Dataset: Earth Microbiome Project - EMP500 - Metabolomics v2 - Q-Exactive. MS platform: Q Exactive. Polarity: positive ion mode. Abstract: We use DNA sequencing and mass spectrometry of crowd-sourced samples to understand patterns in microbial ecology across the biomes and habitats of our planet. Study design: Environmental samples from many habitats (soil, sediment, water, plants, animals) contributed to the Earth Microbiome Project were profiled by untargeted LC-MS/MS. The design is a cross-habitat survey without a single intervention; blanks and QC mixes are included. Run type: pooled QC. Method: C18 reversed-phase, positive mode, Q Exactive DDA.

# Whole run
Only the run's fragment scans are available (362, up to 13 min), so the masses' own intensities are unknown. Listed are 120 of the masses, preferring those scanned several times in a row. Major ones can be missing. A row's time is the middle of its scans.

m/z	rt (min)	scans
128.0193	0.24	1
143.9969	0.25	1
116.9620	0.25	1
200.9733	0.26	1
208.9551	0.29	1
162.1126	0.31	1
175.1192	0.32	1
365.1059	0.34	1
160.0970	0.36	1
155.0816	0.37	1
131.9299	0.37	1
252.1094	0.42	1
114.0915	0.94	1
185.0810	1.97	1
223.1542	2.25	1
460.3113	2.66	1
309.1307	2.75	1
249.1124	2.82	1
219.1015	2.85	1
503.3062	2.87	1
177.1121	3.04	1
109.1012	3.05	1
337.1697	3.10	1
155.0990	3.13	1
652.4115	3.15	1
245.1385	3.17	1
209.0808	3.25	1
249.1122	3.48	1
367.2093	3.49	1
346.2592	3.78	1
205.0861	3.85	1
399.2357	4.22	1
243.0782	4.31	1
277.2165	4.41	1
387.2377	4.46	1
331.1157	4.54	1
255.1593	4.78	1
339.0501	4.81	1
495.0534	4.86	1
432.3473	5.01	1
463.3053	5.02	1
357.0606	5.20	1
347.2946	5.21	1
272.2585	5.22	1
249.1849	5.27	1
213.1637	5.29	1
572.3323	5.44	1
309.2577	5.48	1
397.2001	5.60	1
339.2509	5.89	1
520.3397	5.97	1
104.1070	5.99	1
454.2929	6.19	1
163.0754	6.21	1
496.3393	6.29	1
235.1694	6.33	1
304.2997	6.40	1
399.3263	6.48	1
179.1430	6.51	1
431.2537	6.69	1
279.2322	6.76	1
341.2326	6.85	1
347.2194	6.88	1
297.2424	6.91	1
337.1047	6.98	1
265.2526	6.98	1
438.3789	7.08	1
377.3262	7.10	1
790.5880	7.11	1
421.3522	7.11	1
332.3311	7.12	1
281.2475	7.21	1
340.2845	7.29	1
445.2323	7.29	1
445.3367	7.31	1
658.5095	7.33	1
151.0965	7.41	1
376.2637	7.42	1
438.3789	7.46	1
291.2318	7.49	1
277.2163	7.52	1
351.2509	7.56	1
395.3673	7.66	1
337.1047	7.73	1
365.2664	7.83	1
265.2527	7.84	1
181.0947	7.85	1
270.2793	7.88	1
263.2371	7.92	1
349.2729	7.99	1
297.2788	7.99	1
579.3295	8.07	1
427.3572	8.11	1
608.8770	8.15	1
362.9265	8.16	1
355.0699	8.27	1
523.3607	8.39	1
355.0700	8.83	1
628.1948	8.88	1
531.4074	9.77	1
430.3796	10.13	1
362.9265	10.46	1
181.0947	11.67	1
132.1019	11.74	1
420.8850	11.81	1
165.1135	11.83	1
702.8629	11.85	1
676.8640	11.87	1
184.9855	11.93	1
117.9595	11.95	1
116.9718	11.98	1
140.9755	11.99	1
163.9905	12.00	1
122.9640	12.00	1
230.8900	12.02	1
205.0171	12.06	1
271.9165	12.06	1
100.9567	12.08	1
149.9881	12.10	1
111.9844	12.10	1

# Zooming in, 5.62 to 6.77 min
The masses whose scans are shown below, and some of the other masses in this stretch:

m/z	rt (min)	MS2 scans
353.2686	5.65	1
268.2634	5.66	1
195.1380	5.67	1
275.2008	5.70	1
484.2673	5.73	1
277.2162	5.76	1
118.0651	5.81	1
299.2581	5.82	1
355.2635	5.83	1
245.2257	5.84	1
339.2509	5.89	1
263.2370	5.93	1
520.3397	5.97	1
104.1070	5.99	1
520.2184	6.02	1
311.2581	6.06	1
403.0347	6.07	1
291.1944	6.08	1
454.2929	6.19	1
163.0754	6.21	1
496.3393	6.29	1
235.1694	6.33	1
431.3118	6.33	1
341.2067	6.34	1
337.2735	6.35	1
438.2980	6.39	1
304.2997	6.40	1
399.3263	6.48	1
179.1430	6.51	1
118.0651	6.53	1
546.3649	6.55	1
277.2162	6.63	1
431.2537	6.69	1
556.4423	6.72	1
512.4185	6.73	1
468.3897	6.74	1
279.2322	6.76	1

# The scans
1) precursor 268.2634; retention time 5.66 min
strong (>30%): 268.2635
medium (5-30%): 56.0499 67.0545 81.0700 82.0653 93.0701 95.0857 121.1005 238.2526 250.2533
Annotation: Composition C17H34NO+; not identified further.
Fragment ions:
  m/z 268.2635 C17H34NO+ precursor
  m/z 250.2533 C17H32N+ (H2O lost)
  m/z 238.2526 C16H32N+ (CH2O lost)
  m/z 121.1005 C9H13+
  m/z 95.0857 C7H11+ (C10H23NO lost)
  m/z 93.0701 C7H9+
  m/z 82.0653 C5H8N+ (C12H26O lost)
  m/z 81.0700 C6H9+ (C11H25NO lost)
  m/z 67.0545 C5H7+
  m/z 56.0499 C3H6N+

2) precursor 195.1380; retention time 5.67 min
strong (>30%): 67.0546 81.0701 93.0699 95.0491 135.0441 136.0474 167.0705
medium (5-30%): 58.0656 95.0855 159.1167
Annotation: Composition C12H19O2+; not identified further.
Fragment ions:
  m/z 159.1167 C12H15+ (2 H2O lost)
  m/z 95.0855 C7H11+ (C5H8O2 lost)
  m/z 95.0491 C6H7O+ (C6H12O lost)
  m/z 93.0699 C7H9+ (C5H10O2 lost)
  m/z 81.0701 C6H9+ (C6H10O2 lost)
  m/z 67.0546 C5H7+ (C7H12O2 lost)

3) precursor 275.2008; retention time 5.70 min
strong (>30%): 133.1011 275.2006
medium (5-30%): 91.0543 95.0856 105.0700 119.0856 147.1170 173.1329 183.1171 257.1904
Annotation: Composition C18H27O2+; not identified further. Class: Fatty Acyls.
Fragment ions:
  m/z 275.2006 C18H27O2+ precursor
  m/z 257.1904 C18H25O+ (H2O lost)
  m/z 173.1329 C13H17+ (C5H10O2 lost)
  m/z 147.1170 C11H15+ (C7H12O2 lost)
  m/z 133.1011 C10H13+ (C8H14O2 lost)
  m/z 119.0856 C9H11+ (C9H16O2 lost)
  m/z 105.0700 C8H9+ (C10H18O2 lost)
  m/z 95.0856 C7H11+ (C11H16O2 lost)
  m/z 91.0543 C7H7+ (C11H20O2 lost)

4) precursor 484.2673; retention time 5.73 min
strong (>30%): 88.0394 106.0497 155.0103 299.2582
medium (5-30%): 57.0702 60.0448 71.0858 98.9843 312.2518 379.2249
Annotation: Tentatively the lipid LPS 15:0 (C21H42NO9P, [M+H]+).
Fragment ions:
  m/z 379.2249 C18H36O6P+ (C3H7NO3 lost)
  m/z 299.2582 C18H35O3+ (C3H8NO6P lost)
  m/z 155.0103 C3H8O5P+
  m/z 106.0497 C3H8NO3+
  m/z 98.9843 H4O4P+
  m/z 88.0394 C3H6NO2+
  m/z 71.0858 C5H11+
  m/z 60.0448 C2H6NO+
  m/z 57.0702 C4H9+

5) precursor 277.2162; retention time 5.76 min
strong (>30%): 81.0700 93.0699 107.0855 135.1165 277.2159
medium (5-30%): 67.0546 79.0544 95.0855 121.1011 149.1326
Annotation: Composition C18H29O2+; not identified further.
Fragment ions:
  m/z 277.2159 C18H29O2+ precursor
  m/z 149.1326 C11H17+ (C7H12O2 lost)
  m/z 135.1165 C10H15+ (C8H14O2 lost)
  m/z 121.1011 C9H13+ (C9H16O2 lost)
  m/z 107.0855 C8H11+ (C10H18O2 lost)
  m/z 95.0855 C7H11+ (C11H18O2 lost)
  m/z 93.0699 C7H9+ (C11H20O2 lost)
  m/z 81.0700 C6H9+ (C12H20O2 lost)
  m/z 79.0544 C6H7+ (C12H22O2 lost)
  m/z 67.0546 C5H7+

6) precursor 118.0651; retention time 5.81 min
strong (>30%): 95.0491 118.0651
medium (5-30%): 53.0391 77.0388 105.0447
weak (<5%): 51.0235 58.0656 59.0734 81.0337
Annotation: Tentative composition C8H8N+.

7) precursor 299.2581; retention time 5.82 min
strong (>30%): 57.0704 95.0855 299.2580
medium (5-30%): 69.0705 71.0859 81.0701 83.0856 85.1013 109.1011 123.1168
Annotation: Tentatively the lipid MG 15:0 (C18H36O4, [M+H-H2O]+).
Fragment ions:
  m/z 299.2580 C18H35O3+ precursor
  m/z 123.1168 C9H15+ (C9H20O3 lost)
  m/z 109.1011 C8H13+ (C10H22O3 lost)
  m/z 95.0855 C7H11+
  m/z 85.1013 C6H13+
  m/z 83.0856 C6H11+
  m/z 81.0701 C6H9+
  m/z 71.0859 C5H11+
  m/z 69.0705 C5H9+
  m/z 57.0704 C4H9+

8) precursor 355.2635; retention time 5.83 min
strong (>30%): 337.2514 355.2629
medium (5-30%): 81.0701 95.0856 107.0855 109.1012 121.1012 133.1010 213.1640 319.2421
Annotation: Ion C24H35O2+, likely [M+H-2H2O]+ of C24H38O4; structure open. Class: Steroids and steroid derivatives.
Fragment ions:
  m/z 355.2629 C24H35O2+ precursor
  m/z 319.2421 C24H31+ (2 H2O lost)
  m/z 213.1640 C16H21+ (C8H14O2 lost)
  m/z 133.1010 C10H13+
  m/z 121.1012 C9H13+
  m/z 109.1012 C8H13+
  m/z 107.0855 C8H11+
  m/z 95.0856 C7H11+
  m/z 81.0701 C6H9+
Possible structures for C24H38O4 [M+H-2H2O]+ (probability):
  12alpha-hydroxy-3-oxo-5beta-cholan-24-oate, CC(CCC(=O)O)C1CCC2C3CCC4CC(=O)CCC4(C)C3CC(O)C12C, p=0.25
  7alpha-hydroxy-3-oxo-5beta-cholan-24-oate, CC(CCC(=O)O)C1CCC2C3C(O)CC4CC(=O)CCC4(C)C3CCC12C, p=0.04
  CC(CCC=O)C1CCC2C3C(O)CC4CC(=O)CCC4(C)C3CC(O)C12C (in silico), p=0.03
  not listed, p=0.68

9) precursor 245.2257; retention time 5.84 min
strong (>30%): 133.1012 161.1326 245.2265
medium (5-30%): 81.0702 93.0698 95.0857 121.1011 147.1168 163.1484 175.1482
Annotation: Composition C18H29+; not identified further.
Fragment ions:
  m/z 245.2265 C18H29+ precursor
  m/z 175.1482 C13H19+ (C5H10 lost)
  m/z 163.1484 C12H19+ (C6H10 lost)
  m/z 161.1326 C12H17+ (C6H12 lost)
  m/z 147.1168 C11H15+ (C7H14 lost)
  m/z 133.1012 C10H13+ (C8H16 lost)
  m/z 121.1011 C9H13+ (C9H16 lost)
  m/z 95.0857 C7H11+ (C11H18 lost)
  m/z 93.0698 C7H9+ (C11H20 lost)
  m/z 81.0702 C6H9+ (C12H20 lost)

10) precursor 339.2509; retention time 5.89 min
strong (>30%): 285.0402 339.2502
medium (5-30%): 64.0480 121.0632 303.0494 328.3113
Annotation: Tentative composition C18H36NaO4+.

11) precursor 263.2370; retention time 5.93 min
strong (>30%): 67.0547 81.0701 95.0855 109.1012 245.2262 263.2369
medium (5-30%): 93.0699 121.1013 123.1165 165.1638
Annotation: Composition C18H31O+; not identified further. Class: Fatty Acyls.
Fragment ions:
  m/z 263.2369 C18H31O+ precursor
  m/z 245.2262 C18H29+ (H2O lost)
  m/z 165.1638 C12H21+ (C6H10O lost)
  m/z 123.1165 C9H15+ (C9H16O lost)
  m/z 121.1013 C9H13+ (C9H18O lost)
  m/z 109.1012 C8H13+ (C10H18O lost)
  m/z 95.0855 C7H11+ (C11H20O lost)
  m/z 93.0699 C7H9+ (C11H22O lost)
  m/z 81.0701 C6H9+ (C12H22O lost)
  m/z 67.0547 C5H7+ (C13H24O lost)

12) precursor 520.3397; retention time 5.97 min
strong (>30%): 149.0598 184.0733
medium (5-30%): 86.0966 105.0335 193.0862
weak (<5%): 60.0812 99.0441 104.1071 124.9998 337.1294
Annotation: Level 3: LPC 18:2 | C26H50NO7P | [M+H]+.
Fragment ions:
  m/z 193.0862 C11H13O3+
  m/z 184.0733 C5H15NO4P+
  m/z 149.0598 C9H9O2+
  m/z 105.0335 C7H5O+
  m/z 86.0966 C5H12N+

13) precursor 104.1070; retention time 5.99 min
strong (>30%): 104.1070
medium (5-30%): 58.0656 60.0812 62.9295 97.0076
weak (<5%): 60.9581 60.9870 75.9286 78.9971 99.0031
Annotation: Best structure, with high confidence: Choline, C[N+](C)(C)CCO (C5H14NO, [M]+). Class: Organonitrogen compounds.
Fragment ions:
  m/z 104.1070 C5H14NO+ precursor
  m/z 60.0812 C3H10N+ protonated trimethylamine
  m/z 58.0656 C3H8N+ dimethyliminium
Possible structures for C5H14NO [M]+ (probability):
  Choline, C[N+](C)(C)CCO, p=0.92
  not listed, p=0.08

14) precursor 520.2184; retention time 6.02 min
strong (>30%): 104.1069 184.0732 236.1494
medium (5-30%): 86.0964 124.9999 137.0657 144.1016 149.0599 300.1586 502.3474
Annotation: Tentative formulas, best first: C26H34NO10+, score 0.74. Assuming C26H34NO10+: assigned ions: 300.1586 C18H22NO3+, 236.1494 C10H22NO5+, 149.0599 C9H9O2+.

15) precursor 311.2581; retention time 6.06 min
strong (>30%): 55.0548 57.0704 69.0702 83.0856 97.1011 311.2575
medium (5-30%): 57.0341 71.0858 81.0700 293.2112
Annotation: Composition C19H35O3+; not identified further. Class: Glycerolipids.
Fragment ions:
  m/z 311.2575 C19H35O3+ precursor
  m/z 97.1011 C7H13+
  m/z 83.0856 C6H11+
  m/z 81.0700 C6H9+
  m/z 71.0858 C5H11+
  m/z 69.0702 C5H9+
  m/z 57.0704 C4H9+
  m/z 57.0341 C3H5O+
  m/z 55.0548 C4H7+

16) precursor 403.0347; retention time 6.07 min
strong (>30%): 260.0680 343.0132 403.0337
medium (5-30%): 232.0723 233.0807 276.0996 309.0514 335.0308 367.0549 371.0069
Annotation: Ion C17H17Cl2O7+, likely [M+H]+ of C17H16Cl2O7; structure open.
Fragment ions:
  m/z 403.0337 C17H17Cl2O7+ precursor
  m/z 343.0132 C15H13Cl2O5+ (C2H4O2 lost)
  m/z 335.0308 C16H12ClO6+
  m/z 276.0996 C15H16O5+•
  m/z 260.0680 C14H12O5+•
  m/z 233.0807 C13H13O4+ (C4H4Cl2O3 lost)
  m/z 232.0723 C13H12O4+•
Possible structures for C17H16Cl2O7 [M+H]+ (probability):
  COC(=O)C(CC(=O)C(Cl)Cl)c1cc(=O)oc2c(OC)c(OC)ccc12 (in silico), p=0.16
  not listed, p=0.84

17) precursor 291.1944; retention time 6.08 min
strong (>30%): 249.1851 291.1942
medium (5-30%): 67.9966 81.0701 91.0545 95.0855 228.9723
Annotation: Tentative composition C18H27O3+. A better scan would help confirm this.
Fragment ions:
  m/z 291.1942 C18H27O3+ precursor
  m/z 249.1851 C16H25O2+ (C2H2O lost)
  m/z 95.0855 C7H11+ (C11H16O3 lost)
  m/z 91.0545 C7H7+
  m/z 81.0701 C6H9+

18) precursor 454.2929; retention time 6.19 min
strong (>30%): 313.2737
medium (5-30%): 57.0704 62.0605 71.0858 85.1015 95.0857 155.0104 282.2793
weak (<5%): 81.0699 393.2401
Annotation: Lipid: LPE 16:0 (C21H44NO7P, [M+H]+).
Fragment ions:
  m/z 313.2737 C19H37O3+ (C2H8NO4P lost)
  m/z 282.2793 C18H36NO+ (C3H9O6P lost)
  m/z 155.0104 C3H8O5P+
  m/z 95.0857 C7H11+
  m/z 85.1015 C6H13+
  m/z 71.0858 C5H11+
  m/z 62.0605 C2H8NO+
  m/z 57.0704 C4H9+

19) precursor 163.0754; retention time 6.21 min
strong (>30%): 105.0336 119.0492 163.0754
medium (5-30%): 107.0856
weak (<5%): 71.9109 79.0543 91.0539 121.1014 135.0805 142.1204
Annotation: Composition C10H11O2+; not identified further.
Fragment ions:
  m/z 163.0754 C10H11O2+ precursor
  m/z 135.0805 C9H11O+ (CO lost)
  m/z 119.0492 C8H7O+ (C2H4O lost)
  m/z 107.0856 C8H11+ (C2O2 lost)
  m/z 105.0336 C7H5O+ (C3H6O lost)
  m/z 91.0539 C7H7+ (C3H4O2 lost)

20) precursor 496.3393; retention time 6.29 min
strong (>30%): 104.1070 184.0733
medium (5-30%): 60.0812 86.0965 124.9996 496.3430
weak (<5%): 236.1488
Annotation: Level 3: LPC 16:0 | C24H50NO7P | [M+H]+. Branching and the place of the chain on the backbone are not determined.
Fragment ions:
  m/z 496.3430 C24H51NO7P+ precursor
  m/z 184.0733 C5H15NO4P+
  m/z 124.9996 C2H6O4P+
  m/z 104.1070 C5H14NO+
  m/z 86.0965 C5H12N+
  m/z 60.0812 C3H10N+

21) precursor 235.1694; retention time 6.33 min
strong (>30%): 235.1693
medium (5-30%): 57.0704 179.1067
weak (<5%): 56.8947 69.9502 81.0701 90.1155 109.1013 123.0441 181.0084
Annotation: [M+H]+ of C15H22O2, probably 3,5-Ditert-butyl-4-hydroxybenzaldehyde, CC(C)(C)c1cc(C=O)cc(C(C)(C)C)c1O.
Fragment ions:
  m/z 235.1693 C15H23O2+ precursor
  m/z 179.1067 C11H15O2+ (C4H8 lost)
  m/z 123.0441 C7H7O2+ (C8H16 lost)
  m/z 109.1013 C8H13+ (C7H10O2 lost)
  m/z 81.0701 C6H9+ (C9H14O2 lost)
  m/z 57.0704 C4H9+ (C11H14O2 lost)
Possible structures for C15H22O2 [M+H]+ (probability):
  3,5-Ditert-butyl-4-hydroxybenzaldehyde, CC(C)(C)c1cc(C=O)cc(C(C)(C)C)c1O, p=0.88
  3,5-Di-tert-butylsalicylaldehyde, CC(C)(C)c1cc(C=O)c(O)c(C(C)(C)C)c1, p=0.06
  not listed, p=0.06

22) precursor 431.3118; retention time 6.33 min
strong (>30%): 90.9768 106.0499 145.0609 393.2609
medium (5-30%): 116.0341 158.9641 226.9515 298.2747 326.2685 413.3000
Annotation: Ion C22H43N2O6+, likely [M+H]+ of C22H42N2O6; structure open. Class: Carboxylic acids and derivatives.
Fragment ions:
  m/z 413.3000 C22H41N2O5+ (H2O lost)
  m/z 326.2685 C19H36NO3+ (C3H7NO3 lost)
  m/z 298.2747 C18H36NO2+ (C4H7NO4 lost)
  m/z 145.0609 C5H9N2O3+
  m/z 116.0341 C4H6NO3+
  m/z 106.0499 C3H8NO3+
Possible structures for C22H42N2O6 [M+H]+ (probability):
  N-3-hydroxy-13-methyl-hexadecanoyl glycyl-serine, CC(C)CCCCCCCCCCCC(O)CC(=O)NCC(=O)NC(CO)C(=O)O, p=0.24
  CCCCCCCCCCCCCCC(O)CC(=O)NCC(=O)NC(CO)C(=O)O (in silico), p=0.08
  CCCC(C)CCCCCCCCCC(O)CC(=O)NCC(=O)NC(CO)C(=O)O, p=0.08
  not listed, p=0.60

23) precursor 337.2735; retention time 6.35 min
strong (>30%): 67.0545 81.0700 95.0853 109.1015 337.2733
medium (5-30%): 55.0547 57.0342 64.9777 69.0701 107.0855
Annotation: Tentatively the lipid MG 18:2 (C21H38O4, [M+H-H2O]+).
Fragment ions:
  m/z 337.2733 C21H37O3+ precursor
  m/z 109.1015 C8H13+
  m/z 107.0855 C8H11+
  m/z 95.0853 C7H11+
  m/z 81.0700 C6H9+
  m/z 69.0701 C5H9+
  m/z 67.0545 C5H7+
  m/z 57.0342 C3H5O+
  m/z 55.0547 C4H7+

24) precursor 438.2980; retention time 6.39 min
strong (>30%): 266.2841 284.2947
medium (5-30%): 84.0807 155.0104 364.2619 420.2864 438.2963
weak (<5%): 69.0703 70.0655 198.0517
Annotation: Lipid LPE O-16:1 (C21H44NO6P, [M+H]+), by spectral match. Belongs to ether lysophosphatidylethanolamine.
Fragment ions:
  m/z 438.2963 C21H45NO6P+ precursor
  m/z 420.2864 C21H43NO5P+ (H2O lost)
  m/z 364.2619 C18H39NO4P+ (C3H6O2 lost)
  m/z 284.2947 C18H38NO+ (C3H7O5P lost)
  m/z 266.2841 C18H36N+ (C3H9O6P lost)
  m/z 198.0517 C5H13NO5P+
  m/z 155.0104 C3H8O5P+
  m/z 84.0807 C5H10N+

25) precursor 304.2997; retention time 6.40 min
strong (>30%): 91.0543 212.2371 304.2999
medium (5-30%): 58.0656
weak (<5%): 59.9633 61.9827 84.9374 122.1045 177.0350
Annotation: Composition C21H38N+; not identified further. Class: Benzene and substituted derivatives.
Fragment ions:
  m/z 304.2999 C21H38N+ precursor
  m/z 212.2371 C14H30N+ (C7H8 lost)
  m/z 91.0543 C7H7+
  m/z 58.0656 C3H8N+

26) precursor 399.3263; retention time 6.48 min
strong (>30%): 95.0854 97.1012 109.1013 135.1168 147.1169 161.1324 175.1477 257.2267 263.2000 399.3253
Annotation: Composition C27H43O2+; not identified further. Class: Steroids and steroid derivatives.
Fragment ions:
  m/z 399.3253 C27H43O2+ precursor
  m/z 263.2000 C17H27O2+ (C10H16 lost)
  m/z 257.2267 C19H29+ (C8H14O2 lost)
  m/z 175.1477 C13H19+
  m/z 161.1324 C12H17+
  m/z 147.1169 C11H15+
  m/z 135.1168 C10H15+
  m/z 109.1013 C8H13+
  m/z 97.1012 C7H13+
  m/z 95.0854 C7H11+
Possible structures for C27H46O4 [M+H-2H2O]+ (probability):
  3beta,7beta-Dihydroxy-5beta-cholestan-26-oic acid, CC(CCCC(C)C1CCC2C3C(O)CC4CC(O)CCC4(C)C3CCC12C)C(=O)O, p=0.06
  3beta,12alpha-Dihydroxy-5beta-cholestan-26-oic acid, CC(CCCC(C)C1CCC2C3CCC4CC(O)CCC4(C)C3CC(O)C12C)C(=O)O, p=0.05
  CC(CCCC(C)C1C(O)CC2C3CCC4CC(O)CCC4(C)C3CCC21C)C(=O)O (in silico), p=0.04
  7beta-isopropylchenodeoxycholic acid, CC(CCC(=O)O)C1CCC2C3C(CCC12C)C1(C)CCC(O)CC1CC3(O)C(C)C, p=0.03
  CC(C)CCCC(C(=O)O)C1C(O)CC2C3CCC4CC(O)CCC4(C)C3CCC21C, p=0.03
  not listed, p=0.79

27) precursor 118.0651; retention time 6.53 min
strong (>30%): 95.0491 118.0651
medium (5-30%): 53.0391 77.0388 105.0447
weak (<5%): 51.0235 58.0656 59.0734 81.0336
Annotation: Tentative composition C8H8N+.

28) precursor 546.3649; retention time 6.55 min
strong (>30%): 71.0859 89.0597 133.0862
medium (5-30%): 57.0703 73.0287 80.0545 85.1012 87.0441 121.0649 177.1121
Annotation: Ion C28H52NO9+, likely [M+NH4]+ of C28H48O9; structure open.
Fragment ions:
  m/z 177.1121 C8H17O4+
  m/z 133.0862 C6H13O3+
  m/z 121.0649 C8H9O+
  m/z 89.0597 C4H9O2+
  m/z 87.0441 C4H7O2+
  m/z 85.1012 C6H13+
  m/z 73.0287 C3H5O2+
  m/z 71.0859 C5H11+
  m/z 57.0703 C4H9+

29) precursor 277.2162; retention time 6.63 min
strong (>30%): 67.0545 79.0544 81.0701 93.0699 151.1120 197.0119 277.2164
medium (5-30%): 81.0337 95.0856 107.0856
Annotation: Composition C18H29O2+; not identified further.
Fragment ions:
  m/z 277.2164 C18H29O2+ precursor
  m/z 151.1120 C10H15O+ (C8H14O lost)
  m/z 107.0856 C8H11+ (C10H18O2 lost)
  m/z 95.0856 C7H11+ (C11H18O2 lost)
  m/z 93.0699 C7H9+ (C11H20O2 lost)
  m/z 81.0701 C6H9+ (C12H20O2 lost)
  m/z 81.0337 C5H5O+ (C13H24O lost)
  m/z 79.0544 C6H7+ (C12H22O2 lost)
  m/z 67.0545 C5H7+

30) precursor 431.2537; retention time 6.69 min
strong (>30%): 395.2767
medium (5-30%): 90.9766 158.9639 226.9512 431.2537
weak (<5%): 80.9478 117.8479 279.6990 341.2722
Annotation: Tentative composition C20H41NaO6P+. This ion alone may not settle the call. Much of the strong signal is not assigned to this ion.

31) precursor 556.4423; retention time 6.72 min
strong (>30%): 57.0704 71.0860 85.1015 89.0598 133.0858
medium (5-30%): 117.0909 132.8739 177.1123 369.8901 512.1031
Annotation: [M+NH4]+ of C28H58O9; probably Octaethylene glycol monododecyl ether, CCCCCCCCCCCCOCCOCCOCCOCCOCCOCCOCCOCCO or a near isomer. Class: Organooxygen compounds.
Fragment ions:
  m/z 177.1123 C8H17O4+
  m/z 133.0858 C6H13O3+
  m/z 117.0909 C6H13O2+
  m/z 89.0598 C4H9O2+
  m/z 85.1015 C6H13+
  m/z 71.0860 C5H11+
  m/z 57.0704 C4H9+

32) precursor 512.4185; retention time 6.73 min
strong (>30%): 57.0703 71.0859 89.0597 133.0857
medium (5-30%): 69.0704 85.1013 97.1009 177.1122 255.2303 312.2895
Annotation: Fragments with one fitting formula: 133.0857 C6H13O3+, 97.1009 C7H13+, 89.0597 C4H9O2+, 85.1013 C6H13+, 71.0859 C5H11+, 69.0704 C5H9+, 57.0703 C4H9+. Commonly read as 133.0857 (polyethylene glycol unit), 89.0597 (polyethylene glycol unit), though other structures fit.

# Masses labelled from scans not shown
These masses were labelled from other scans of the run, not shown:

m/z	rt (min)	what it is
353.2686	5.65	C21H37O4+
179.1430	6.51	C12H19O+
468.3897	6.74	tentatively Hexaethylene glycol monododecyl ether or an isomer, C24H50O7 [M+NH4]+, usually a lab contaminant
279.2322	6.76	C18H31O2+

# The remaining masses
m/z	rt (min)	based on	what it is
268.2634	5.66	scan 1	C17H34NO+
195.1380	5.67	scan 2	C12H19O2+
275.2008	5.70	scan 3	C18H27O2+
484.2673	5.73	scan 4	tentatively LPS 15:0, C21H42NO9P [M+H]+
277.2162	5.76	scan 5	C18H29O2+
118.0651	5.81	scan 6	tentatively C8H8N+
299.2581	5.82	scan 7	tentatively MG 15:0, C18H36O4 [M+H-H2O]+
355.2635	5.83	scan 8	probably C24H38O4 [M+H-2H2O]+
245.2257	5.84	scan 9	C18H29+
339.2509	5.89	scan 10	tentatively C18H36NaO4+
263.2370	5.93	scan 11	C18H31O+
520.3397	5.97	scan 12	LPC 18:2, C26H50NO7P [M+H]+
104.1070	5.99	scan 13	Choline, C5H14NO [M]+
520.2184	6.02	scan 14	unknown
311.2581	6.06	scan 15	C19H35O3+
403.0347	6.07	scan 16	probably C17H16Cl2O7 [M+H]+
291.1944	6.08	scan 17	tentatively C18H27O3+
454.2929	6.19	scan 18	LPE 16:0, C21H44NO7P [M+H]+
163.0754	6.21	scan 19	C10H11O2+
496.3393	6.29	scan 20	LPC 16:0, C24H50NO7P [M+H]+
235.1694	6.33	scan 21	likely 3,5-Ditert-butyl-4-hydroxybenzaldehyde, C15H22O2 [M+H]+, usually a lab contaminant
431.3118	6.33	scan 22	probably C22H42N2O6 [M+H]+
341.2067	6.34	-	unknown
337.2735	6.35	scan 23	tentatively MG 18:2, C21H38O4 [M+H-H2O]+
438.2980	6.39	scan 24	putatively LPE O-16:1, C21H44NO6P [M+H]+
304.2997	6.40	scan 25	C21H38N+
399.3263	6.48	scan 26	C27H43O2+
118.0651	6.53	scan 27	tentatively C8H8N+
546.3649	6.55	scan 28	probably C28H48O9 [M+NH4]+
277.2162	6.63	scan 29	C18H29O2+
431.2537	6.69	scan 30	tentatively C20H41NaO6P+ (the spectrum may be mixed)
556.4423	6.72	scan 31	likely Octaethylene glycol monododecyl ether or an isomer, C28H58O9 [M+NH4]+, usually a lab contaminant
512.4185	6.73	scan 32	unknown